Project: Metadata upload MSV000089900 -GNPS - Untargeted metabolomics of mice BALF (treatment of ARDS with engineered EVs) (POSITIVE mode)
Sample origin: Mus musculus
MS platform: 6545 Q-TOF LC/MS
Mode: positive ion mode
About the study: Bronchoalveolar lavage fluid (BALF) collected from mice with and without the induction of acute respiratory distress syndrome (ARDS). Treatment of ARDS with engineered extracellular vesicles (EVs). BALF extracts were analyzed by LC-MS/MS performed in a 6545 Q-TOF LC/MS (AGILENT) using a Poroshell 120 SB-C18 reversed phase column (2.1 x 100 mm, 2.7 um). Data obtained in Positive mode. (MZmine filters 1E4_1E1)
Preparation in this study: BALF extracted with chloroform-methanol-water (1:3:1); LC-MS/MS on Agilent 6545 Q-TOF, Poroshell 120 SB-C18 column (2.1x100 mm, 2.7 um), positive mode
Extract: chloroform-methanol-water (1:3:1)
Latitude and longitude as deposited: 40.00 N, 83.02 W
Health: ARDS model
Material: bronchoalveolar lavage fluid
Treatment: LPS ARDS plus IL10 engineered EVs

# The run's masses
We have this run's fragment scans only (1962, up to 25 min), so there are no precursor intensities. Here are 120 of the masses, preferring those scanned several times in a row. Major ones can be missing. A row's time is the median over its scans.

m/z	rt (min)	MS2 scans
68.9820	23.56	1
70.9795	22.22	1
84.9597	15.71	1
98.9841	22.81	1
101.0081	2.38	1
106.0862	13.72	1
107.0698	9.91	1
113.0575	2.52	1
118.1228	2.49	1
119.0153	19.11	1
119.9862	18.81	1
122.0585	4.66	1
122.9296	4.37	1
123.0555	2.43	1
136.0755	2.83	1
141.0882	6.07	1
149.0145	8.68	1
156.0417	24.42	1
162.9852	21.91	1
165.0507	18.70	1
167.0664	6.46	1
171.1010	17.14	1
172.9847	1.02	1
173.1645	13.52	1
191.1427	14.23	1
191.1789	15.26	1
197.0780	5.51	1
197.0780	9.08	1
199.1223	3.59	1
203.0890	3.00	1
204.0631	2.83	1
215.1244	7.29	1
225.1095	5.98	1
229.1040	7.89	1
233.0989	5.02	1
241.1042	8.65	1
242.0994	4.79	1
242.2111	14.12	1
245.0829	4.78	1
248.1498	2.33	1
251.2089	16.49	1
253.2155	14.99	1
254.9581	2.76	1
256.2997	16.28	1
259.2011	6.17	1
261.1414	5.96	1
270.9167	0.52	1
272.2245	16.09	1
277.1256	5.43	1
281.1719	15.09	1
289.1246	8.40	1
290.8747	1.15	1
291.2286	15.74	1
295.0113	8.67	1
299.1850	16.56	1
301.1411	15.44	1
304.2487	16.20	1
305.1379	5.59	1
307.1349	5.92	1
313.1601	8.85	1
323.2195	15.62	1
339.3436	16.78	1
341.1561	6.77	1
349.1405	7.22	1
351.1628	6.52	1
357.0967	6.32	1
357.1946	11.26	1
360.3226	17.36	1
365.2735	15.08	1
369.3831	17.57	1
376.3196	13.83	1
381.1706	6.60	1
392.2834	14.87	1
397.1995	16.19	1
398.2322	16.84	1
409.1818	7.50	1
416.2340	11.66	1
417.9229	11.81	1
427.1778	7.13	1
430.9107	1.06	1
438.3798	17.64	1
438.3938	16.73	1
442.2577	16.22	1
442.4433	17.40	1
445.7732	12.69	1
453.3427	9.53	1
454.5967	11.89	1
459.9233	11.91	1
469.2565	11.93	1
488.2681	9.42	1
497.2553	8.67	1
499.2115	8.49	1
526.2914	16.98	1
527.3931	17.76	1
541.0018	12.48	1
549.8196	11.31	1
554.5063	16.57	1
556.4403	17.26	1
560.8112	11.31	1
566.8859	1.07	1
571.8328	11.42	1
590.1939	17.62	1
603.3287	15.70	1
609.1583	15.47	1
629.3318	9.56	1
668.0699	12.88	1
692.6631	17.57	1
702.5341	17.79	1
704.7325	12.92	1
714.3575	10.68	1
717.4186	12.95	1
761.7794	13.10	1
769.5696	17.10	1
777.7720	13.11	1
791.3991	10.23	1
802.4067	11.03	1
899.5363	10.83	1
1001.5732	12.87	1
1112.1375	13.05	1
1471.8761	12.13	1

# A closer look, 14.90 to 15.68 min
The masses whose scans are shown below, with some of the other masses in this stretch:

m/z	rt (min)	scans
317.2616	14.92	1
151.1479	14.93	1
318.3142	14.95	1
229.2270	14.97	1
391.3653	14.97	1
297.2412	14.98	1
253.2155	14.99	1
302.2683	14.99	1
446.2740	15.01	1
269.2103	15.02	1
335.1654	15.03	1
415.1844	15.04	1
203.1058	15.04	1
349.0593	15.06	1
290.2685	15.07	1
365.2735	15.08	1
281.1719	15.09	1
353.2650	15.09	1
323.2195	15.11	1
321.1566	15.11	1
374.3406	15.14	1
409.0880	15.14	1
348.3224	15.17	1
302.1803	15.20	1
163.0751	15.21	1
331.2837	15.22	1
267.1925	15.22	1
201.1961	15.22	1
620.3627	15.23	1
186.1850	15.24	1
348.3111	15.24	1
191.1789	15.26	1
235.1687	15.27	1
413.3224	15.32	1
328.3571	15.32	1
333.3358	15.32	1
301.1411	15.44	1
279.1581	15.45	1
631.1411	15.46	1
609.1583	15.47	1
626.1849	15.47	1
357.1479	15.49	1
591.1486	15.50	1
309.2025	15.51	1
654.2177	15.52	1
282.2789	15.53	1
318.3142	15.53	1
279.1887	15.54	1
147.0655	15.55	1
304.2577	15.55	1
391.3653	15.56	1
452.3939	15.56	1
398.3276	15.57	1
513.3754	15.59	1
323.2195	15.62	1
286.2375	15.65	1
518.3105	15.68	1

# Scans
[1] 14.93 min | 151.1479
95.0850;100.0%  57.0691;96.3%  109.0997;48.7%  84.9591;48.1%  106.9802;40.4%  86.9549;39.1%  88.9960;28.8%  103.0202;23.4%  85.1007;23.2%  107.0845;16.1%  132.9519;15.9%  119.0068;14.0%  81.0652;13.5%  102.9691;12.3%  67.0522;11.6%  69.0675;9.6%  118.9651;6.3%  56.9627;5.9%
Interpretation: Ion formula C11H19+; adduct and structure open.
Fragment ions: 57.0691 = C4H9+ (loss of C7H10); 85.1007 = C6H13+ (loss of C5H6); 95.0850 = C7H11+ (loss of C4H8); 107.0845 = C8H11+ (loss of C3H8); 109.0997 = C8H13+ (loss of C3H6)

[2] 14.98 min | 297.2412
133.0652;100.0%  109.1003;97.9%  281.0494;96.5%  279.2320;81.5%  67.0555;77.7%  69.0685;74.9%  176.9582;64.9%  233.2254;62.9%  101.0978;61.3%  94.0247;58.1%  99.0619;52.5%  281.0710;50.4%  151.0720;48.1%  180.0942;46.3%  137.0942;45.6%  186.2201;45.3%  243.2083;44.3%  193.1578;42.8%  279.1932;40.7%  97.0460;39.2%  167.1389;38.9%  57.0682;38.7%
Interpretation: Ion formula C18H33O3+; adduct and structure open.

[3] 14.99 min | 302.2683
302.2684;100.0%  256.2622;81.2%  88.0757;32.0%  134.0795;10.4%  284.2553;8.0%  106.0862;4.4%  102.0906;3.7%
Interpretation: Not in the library, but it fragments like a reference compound (CCCCCCCCCCCCNC(CO)C(=O)O) offset by +28.0313 = +C2H4. So [M+H]+ of C17H35NO3. Probably C2H4 more (chain two carbons longer, or two methyls); the site is not known. The formula is firmer than the structure.
Fragment ions: 88.0757 = C4H10NO+; 102.0906 = C5H12NO+; 134.0795 = C5H12NO3+; 256.2622 = C16H34NO+ (loss of CH2O2); 284.2553 = C17H34NO2+ (loss of H2O); 302.2684 = precursor

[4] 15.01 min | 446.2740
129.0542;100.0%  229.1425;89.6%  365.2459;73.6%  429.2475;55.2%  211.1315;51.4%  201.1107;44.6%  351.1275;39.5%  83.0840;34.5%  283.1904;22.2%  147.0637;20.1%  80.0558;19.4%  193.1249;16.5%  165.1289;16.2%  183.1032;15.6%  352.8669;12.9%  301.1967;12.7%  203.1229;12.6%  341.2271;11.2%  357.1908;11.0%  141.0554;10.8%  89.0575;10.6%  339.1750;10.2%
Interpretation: Best ion formula, uncertain: C22H40NO8+.
Fragment ions: 83.0840 = C6H11+; 129.0542 = C6H9O3+; 141.0554 = C7H9O3+; 147.0637 = C6H11O4+; 201.1107 = C10H17O4+; 211.1315 = C12H19O3+; 229.1425 = C12H21O4+; 283.1904 = C16H27O4+; 357.1908 = C18H29O7+ (loss of C4H11NO); 429.2475 = C22H37O8+ (loss of NH3)

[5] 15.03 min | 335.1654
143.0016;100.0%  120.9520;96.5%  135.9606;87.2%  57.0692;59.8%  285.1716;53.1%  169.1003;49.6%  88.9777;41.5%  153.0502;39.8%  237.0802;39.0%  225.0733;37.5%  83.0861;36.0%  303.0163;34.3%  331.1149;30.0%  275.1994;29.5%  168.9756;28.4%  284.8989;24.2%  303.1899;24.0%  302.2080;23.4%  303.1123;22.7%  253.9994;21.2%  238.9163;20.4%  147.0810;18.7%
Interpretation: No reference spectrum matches. No confident formula.

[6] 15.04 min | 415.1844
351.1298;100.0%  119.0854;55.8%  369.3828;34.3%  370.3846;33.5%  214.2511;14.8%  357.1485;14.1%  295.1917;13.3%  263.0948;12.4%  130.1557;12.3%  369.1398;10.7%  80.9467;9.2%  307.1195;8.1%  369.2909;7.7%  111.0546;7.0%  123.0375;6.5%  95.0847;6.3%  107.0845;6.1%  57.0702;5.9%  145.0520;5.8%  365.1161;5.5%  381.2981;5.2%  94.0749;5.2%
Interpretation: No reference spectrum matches. No confident formula. Precursor loses C2H6O to 369.1398.

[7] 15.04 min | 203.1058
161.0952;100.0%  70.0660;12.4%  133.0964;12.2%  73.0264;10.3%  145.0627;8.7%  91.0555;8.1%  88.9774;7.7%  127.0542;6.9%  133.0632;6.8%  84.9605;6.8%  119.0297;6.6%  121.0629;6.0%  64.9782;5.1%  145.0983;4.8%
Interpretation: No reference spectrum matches. No confident formula. Precursor loses C2H2O to 161.0952.

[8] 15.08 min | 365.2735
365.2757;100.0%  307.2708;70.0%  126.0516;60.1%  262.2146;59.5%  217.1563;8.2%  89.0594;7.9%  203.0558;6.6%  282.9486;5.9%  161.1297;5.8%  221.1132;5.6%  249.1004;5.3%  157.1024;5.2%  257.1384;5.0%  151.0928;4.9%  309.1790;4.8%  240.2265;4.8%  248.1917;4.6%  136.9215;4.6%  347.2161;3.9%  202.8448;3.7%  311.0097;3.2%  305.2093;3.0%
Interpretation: [M+Na]+ of C19H38N2O3; probably Lauramidopropyl betaine, CCCCCCCCCCCC(=O)NCCC[N+](C)(C)CC(=O)[O-] or a near isomer. A better scan would help confirm this.
Fragment ions: 126.0516 = C4H9NNaO2+; 217.1563 = C13H22NaO+; 221.1132 = C11H18NaO3+; 305.2093 = C17H30NaO3+ (loss of C2H8N2); 365.2757 = precursor

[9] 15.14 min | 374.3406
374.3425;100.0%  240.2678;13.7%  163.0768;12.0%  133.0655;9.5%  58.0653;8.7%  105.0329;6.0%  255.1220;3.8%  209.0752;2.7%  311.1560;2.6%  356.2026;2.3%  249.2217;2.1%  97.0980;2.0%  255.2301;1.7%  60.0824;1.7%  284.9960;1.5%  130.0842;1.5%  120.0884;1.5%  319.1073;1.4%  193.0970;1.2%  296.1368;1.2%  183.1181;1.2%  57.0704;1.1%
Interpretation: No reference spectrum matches. No confident formula.

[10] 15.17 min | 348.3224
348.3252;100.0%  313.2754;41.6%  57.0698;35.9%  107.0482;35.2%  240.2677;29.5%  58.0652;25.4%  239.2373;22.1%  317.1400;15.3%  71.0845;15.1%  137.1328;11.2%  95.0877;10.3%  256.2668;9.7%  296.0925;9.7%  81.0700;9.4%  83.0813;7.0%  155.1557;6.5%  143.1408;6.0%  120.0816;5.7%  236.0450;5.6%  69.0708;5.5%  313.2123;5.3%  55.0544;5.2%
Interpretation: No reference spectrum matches. Ranked ion formulas (unconfirmed): C23H42NO+ 0.35.

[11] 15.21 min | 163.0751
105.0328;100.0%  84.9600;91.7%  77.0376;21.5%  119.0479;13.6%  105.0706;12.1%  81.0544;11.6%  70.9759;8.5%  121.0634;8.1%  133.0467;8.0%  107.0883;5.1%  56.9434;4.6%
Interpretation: Ion formula C10H11O2+; adduct and structure open.
Structure candidates for C10H12O3 [M+H-H2O]+, most likely first: 2-hydroxypropyl benzoate, CC(O)COC(=O)c1ccccc1 0.06; 3-hydroxypropyl benzoate, O=C(OCCCO)c1ccccc1 0.04; something else 0.90
Fragment ions: 77.0376 = C6H5+ (loss of C4H6O2); 105.0328 = C7H5O+ (loss of C3H6O); 105.0706 = C8H9+ (loss of C2H2O2); 119.0479 = C8H7O+ (loss of C2H4O); 121.0634 = C8H9O+ (loss of C2H2O)

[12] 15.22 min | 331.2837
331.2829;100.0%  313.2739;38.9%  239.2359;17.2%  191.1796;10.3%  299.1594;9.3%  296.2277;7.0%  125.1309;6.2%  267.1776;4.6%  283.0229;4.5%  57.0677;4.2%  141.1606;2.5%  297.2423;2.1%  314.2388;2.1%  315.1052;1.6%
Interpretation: Tentatively the lipid MG 16:0 (C19H38O4, [M+H]+).
Fragment ions: 125.1309 = C9H17+; 239.2359 = C16H31O+ (loss of C3H8O3); 297.2423 = C18H33O3+; 313.2739 = C19H37O3+ (loss of H2O); 331.2829 = precursor

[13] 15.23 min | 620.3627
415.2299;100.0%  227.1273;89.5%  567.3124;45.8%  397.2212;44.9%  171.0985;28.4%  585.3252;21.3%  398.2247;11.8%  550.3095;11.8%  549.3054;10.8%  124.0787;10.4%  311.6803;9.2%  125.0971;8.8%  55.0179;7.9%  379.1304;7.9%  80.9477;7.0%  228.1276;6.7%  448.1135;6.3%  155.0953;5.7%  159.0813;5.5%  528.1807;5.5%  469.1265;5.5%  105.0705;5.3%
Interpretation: Best ion formula, uncertain: C38H46N5O3+. A better scan would help confirm this.
Fragment ions: 55.0179 = C3H3O+; 105.0705 = C8H9+; 159.0813 = C11H11O+; 227.1273 = C13H15N4+; 379.1304 = C26H19O3+; 397.2212 = C22H29N4O3+; 549.3054 = C36H41N2O3+ (loss of C2H5N3); 567.3124 = C38H39N4O+ (loss of 2 H2O + NH3); 585.3252 = C38H41N4O2+ (loss of H2O + NH3)

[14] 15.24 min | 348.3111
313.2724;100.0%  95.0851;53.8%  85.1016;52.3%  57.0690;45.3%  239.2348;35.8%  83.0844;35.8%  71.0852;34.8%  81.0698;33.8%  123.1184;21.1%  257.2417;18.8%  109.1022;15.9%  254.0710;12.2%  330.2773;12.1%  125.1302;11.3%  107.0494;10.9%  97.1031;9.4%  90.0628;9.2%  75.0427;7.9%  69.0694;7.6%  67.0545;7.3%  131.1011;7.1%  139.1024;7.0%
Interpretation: Comes out with scan 12, and together they fit one molecule, C19H38O4, as [M+H]+ there and [M+NH4]+ here. C19H38O4, [M+NH4]+: MG 16:0 or an isomer (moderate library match). The spectrum gives chain length, not branching or attachment site. Class: monoacylglycerol.
Fragment ions: 71.0852 = C5H11+; 75.0427 = C3H7O2+; 81.0698 = C6H9+; 83.0844 = C6H11+; 85.1016 = C6H13+; 95.0851 = C7H11+; 109.1022 = C8H13+; 239.2348 = C16H31O+; 313.2724 = C19H37O3+ (loss of H2O + NH3)

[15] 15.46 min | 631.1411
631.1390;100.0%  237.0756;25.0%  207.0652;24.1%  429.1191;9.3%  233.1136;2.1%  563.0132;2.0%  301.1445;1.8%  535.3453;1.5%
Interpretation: Ion C31H28NaO13+, likely [M+Na]+ of C31H28O13; structure open. Another ion of the same compound would help confirm this.
Fragment ions: 207.0652 = C11H11O4+; 233.1136 = C12H18NaO3+; 237.0756 = C12H13O5+; 301.1445 = C18H21O4+; 429.1191 = C22H21O9+; 631.1390 = precursor

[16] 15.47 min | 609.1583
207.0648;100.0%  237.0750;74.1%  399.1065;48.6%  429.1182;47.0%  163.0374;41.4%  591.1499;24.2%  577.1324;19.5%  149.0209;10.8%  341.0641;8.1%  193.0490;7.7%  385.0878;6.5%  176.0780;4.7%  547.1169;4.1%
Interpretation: Elutes with scan 15, and the two masses fit one molecule, C31H28O13, as [M+Na]+ there and [M+H]+ here. The ion is then C31H29O13+.
Fragment ions: 163.0374 = C9H7O3+; 193.0490 = C10H9O4+; 207.0648 = C11H11O4+; 237.0750 = C12H13O5+; 341.0641 = C18H13O7+; 385.0878 = C20H17O8+; 399.1065 = C21H19O8+; 429.1182 = C22H21O9+; 547.1169 = C29H23O11+ (loss of C2H6O2); 577.1324 = C30H25O12+ (loss of CH4O); 591.1499 = C31H27O12+ (loss of H2O)

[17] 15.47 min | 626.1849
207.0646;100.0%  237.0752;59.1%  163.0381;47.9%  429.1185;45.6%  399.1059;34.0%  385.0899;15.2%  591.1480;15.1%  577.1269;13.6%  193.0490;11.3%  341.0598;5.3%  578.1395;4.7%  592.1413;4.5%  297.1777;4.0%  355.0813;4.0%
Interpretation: Elutes with scan 15, and the two masses fit one molecule, C31H28O13, as [M+Na]+ there and [M+NH4]+ here. So this ion is probably C31H32NO13+.
Fragment ions: 163.0381 = C9H7O3+; 193.0490 = C10H9O4+; 207.0646 = C11H11O4+; 237.0752 = C12H13O5+; 355.0813 = C19H15O7+; 385.0899 = C20H17O8+; 399.1059 = C21H19O8+; 577.1269 = C30H25O12+; 591.1480 = C31H27O12+ (loss of H2O + NH3); 592.1413 = C30H26NO12+

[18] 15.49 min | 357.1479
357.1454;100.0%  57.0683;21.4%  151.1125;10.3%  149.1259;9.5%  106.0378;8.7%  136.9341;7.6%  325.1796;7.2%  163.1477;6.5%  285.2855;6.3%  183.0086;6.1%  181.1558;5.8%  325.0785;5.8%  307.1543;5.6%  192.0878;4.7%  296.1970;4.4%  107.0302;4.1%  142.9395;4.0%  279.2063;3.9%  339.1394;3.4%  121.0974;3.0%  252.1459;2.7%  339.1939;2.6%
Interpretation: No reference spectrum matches. No confident formula.

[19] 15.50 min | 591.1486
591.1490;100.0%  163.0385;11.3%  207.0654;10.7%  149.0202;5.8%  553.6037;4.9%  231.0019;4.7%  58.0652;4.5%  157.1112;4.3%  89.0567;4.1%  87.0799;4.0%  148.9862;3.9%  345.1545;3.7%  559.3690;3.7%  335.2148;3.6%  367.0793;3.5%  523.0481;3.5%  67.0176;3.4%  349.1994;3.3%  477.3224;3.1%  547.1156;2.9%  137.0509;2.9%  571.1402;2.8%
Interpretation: Ion formula C31H27O12+; adduct and structure open. Another ion of the same compound would help confirm this.

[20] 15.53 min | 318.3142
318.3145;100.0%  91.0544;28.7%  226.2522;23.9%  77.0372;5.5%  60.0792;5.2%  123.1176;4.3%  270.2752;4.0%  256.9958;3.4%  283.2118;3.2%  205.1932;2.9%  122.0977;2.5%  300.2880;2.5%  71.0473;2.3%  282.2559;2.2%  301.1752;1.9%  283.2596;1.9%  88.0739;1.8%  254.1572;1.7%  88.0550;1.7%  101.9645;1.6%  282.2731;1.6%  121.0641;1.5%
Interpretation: Best ion formula, uncertain: C22H40N+. Likely class: Benzene and substituted derivatives.
Fragment ions: 60.0792 = C3H10N+; 77.0372 = C6H5+; 91.0544 = C7H7+; 123.1176 = C9H15+; 205.1932 = C15H25+; 226.2522 = C15H32N+ (loss of C7H8); 318.3145 = precursor

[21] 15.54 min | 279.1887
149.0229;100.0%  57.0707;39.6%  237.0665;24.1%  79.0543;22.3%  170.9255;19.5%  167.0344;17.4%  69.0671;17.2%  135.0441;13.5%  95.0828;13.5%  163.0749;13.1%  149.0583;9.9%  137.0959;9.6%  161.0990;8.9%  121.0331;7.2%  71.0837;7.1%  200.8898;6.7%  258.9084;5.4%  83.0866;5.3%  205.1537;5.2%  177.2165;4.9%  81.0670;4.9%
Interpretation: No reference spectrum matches. No confident formula.

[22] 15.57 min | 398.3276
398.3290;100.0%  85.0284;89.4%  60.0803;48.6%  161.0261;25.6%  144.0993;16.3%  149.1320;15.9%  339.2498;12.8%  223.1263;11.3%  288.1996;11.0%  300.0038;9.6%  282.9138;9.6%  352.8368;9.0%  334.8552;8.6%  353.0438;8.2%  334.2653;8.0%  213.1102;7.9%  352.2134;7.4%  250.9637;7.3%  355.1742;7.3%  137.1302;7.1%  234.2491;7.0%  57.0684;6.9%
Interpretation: CAR 16:1, C23H43NO4, [M+H]+; acylcarnitine by its class-specific fragments.
Fragment ions: 57.0684 = C4H9+; 60.0803 = C3H10N+; 85.0284 = C4H5O2+; 149.1320 = C11H17+; 213.1102 = C11H17O4+; 339.2498 = C20H35O4+ (loss of C3H9N); 398.3290 = precursor

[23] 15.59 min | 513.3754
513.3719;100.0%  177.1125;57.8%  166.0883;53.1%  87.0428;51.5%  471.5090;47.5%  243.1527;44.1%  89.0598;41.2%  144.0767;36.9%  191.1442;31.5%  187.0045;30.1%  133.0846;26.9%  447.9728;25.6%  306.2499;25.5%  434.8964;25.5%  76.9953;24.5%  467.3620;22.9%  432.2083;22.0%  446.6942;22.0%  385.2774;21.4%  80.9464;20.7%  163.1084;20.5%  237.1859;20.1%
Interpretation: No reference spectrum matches. No confident formula.

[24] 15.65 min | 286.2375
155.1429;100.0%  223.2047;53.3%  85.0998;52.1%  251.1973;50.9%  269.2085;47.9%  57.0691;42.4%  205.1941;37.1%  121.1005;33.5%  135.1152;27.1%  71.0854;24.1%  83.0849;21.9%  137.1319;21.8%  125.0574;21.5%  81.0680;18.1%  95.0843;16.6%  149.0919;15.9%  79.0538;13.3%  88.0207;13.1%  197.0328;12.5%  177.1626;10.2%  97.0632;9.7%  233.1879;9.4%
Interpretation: Ion C16H32NO3+, likely [M+NH4]+ of C16H28O3; structure open.
Fragment ions: 57.0691 = C4H9+; 71.0854 = C5H11+; 79.0538 = C6H7+; 81.0680 = C6H9+; 83.0849 = C6H11+; 85.0998 = C6H13+; 95.0843 = C7H11+; 97.0632 = C6H9O+; 121.1005 = C9H13+; 135.1152 = C10H15+; 137.1319 = C10H17+; 155.1429 = C10H19O+; 177.1626 = C13H21+; 205.1941 = C15H25+; 223.2047 = C15H27O+ (loss of CH5NO2); 233.1879 = C16H25O+ (loss of 2 H2O + NH3); 251.1973 = C16H27O2+ (loss of H2O + NH3); 269.2085 = C16H29O3+ (loss of NH3)

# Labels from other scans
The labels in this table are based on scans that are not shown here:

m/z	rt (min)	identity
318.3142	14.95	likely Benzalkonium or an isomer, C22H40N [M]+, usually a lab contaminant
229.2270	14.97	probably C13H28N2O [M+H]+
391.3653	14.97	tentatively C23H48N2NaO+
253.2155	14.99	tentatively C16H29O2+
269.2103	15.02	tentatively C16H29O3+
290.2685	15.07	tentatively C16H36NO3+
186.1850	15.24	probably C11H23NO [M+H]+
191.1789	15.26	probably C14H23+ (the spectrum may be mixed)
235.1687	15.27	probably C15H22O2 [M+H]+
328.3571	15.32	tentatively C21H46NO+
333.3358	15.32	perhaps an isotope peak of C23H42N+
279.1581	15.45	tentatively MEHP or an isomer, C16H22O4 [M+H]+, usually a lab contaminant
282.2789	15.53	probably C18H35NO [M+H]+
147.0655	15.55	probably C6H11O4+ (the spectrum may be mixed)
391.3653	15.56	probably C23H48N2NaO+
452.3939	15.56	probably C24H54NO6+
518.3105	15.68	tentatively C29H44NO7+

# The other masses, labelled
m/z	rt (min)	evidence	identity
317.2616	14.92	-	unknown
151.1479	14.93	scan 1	C11H19+
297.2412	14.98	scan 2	probably C18H33O3+
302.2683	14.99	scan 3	probably C17H35NO3 [M+H]+
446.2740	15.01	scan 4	tentatively C22H40NO8+
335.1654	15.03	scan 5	unknown
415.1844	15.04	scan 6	unknown
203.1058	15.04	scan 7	unknown
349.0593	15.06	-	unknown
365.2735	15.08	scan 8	likely Lauramidopropyl betaine or an isomer, C19H38N2O3 [M+Na]+, usually a lab contaminant
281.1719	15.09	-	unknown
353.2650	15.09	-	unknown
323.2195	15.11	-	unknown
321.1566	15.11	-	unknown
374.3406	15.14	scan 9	unknown
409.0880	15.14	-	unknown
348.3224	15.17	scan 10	unknown
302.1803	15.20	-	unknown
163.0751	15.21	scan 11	C10H11O2+
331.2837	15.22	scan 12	tentatively MG 16:0, C19H38O4 [M+H]+
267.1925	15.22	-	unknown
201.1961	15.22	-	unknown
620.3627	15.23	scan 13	tentatively C38H46N5O3+
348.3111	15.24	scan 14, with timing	probably [M+NH4]+ of the molecule that gives 331.2837 (tentatively MG 16:0)
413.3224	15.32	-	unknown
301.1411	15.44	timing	probably [M+Na]+ of the molecule that gives 279.1581 (tentatively MEHP or an isomer), usually a lab contaminant
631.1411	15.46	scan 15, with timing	probably [M+Na]+ of the molecule that gives 609.1583 (C31H28O13)
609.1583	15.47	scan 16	probably C31H28O13 [M+H]+
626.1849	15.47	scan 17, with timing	probably [M+NH4]+ of the molecule that gives 609.1583 (C31H28O13)
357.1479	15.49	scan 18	unknown
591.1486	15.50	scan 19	probably C31H27O12+
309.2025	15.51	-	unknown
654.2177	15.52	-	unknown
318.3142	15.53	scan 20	tentatively C22H40N+
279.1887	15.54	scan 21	unknown
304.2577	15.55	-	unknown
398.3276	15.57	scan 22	CAR 16:1, C23H43NO4 [M+H]+
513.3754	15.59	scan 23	unknown
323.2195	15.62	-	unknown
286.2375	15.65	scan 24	probably C16H28O3 [M+NH4]+

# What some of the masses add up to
- At 15.22 min, 2 masses probably come from one molecule, tentatively MG 16:0 (C19H38O4): 331.2837 [M+H]+ and 348.3111 [M+NH4]+.
- At 15.45 min, 2 masses probably come from one molecule, tentatively MEHP or an isomer (C16H22O4), usually a lab contaminant: 279.1581 [M+H]+ and 301.1411 [M+Na]+.
- At 15.47 min, 3 masses probably come from one molecule, C31H28O13: 609.1583 [M+H]+, 631.1411 [M+Na]+ and 626.1849 [M+NH4]+.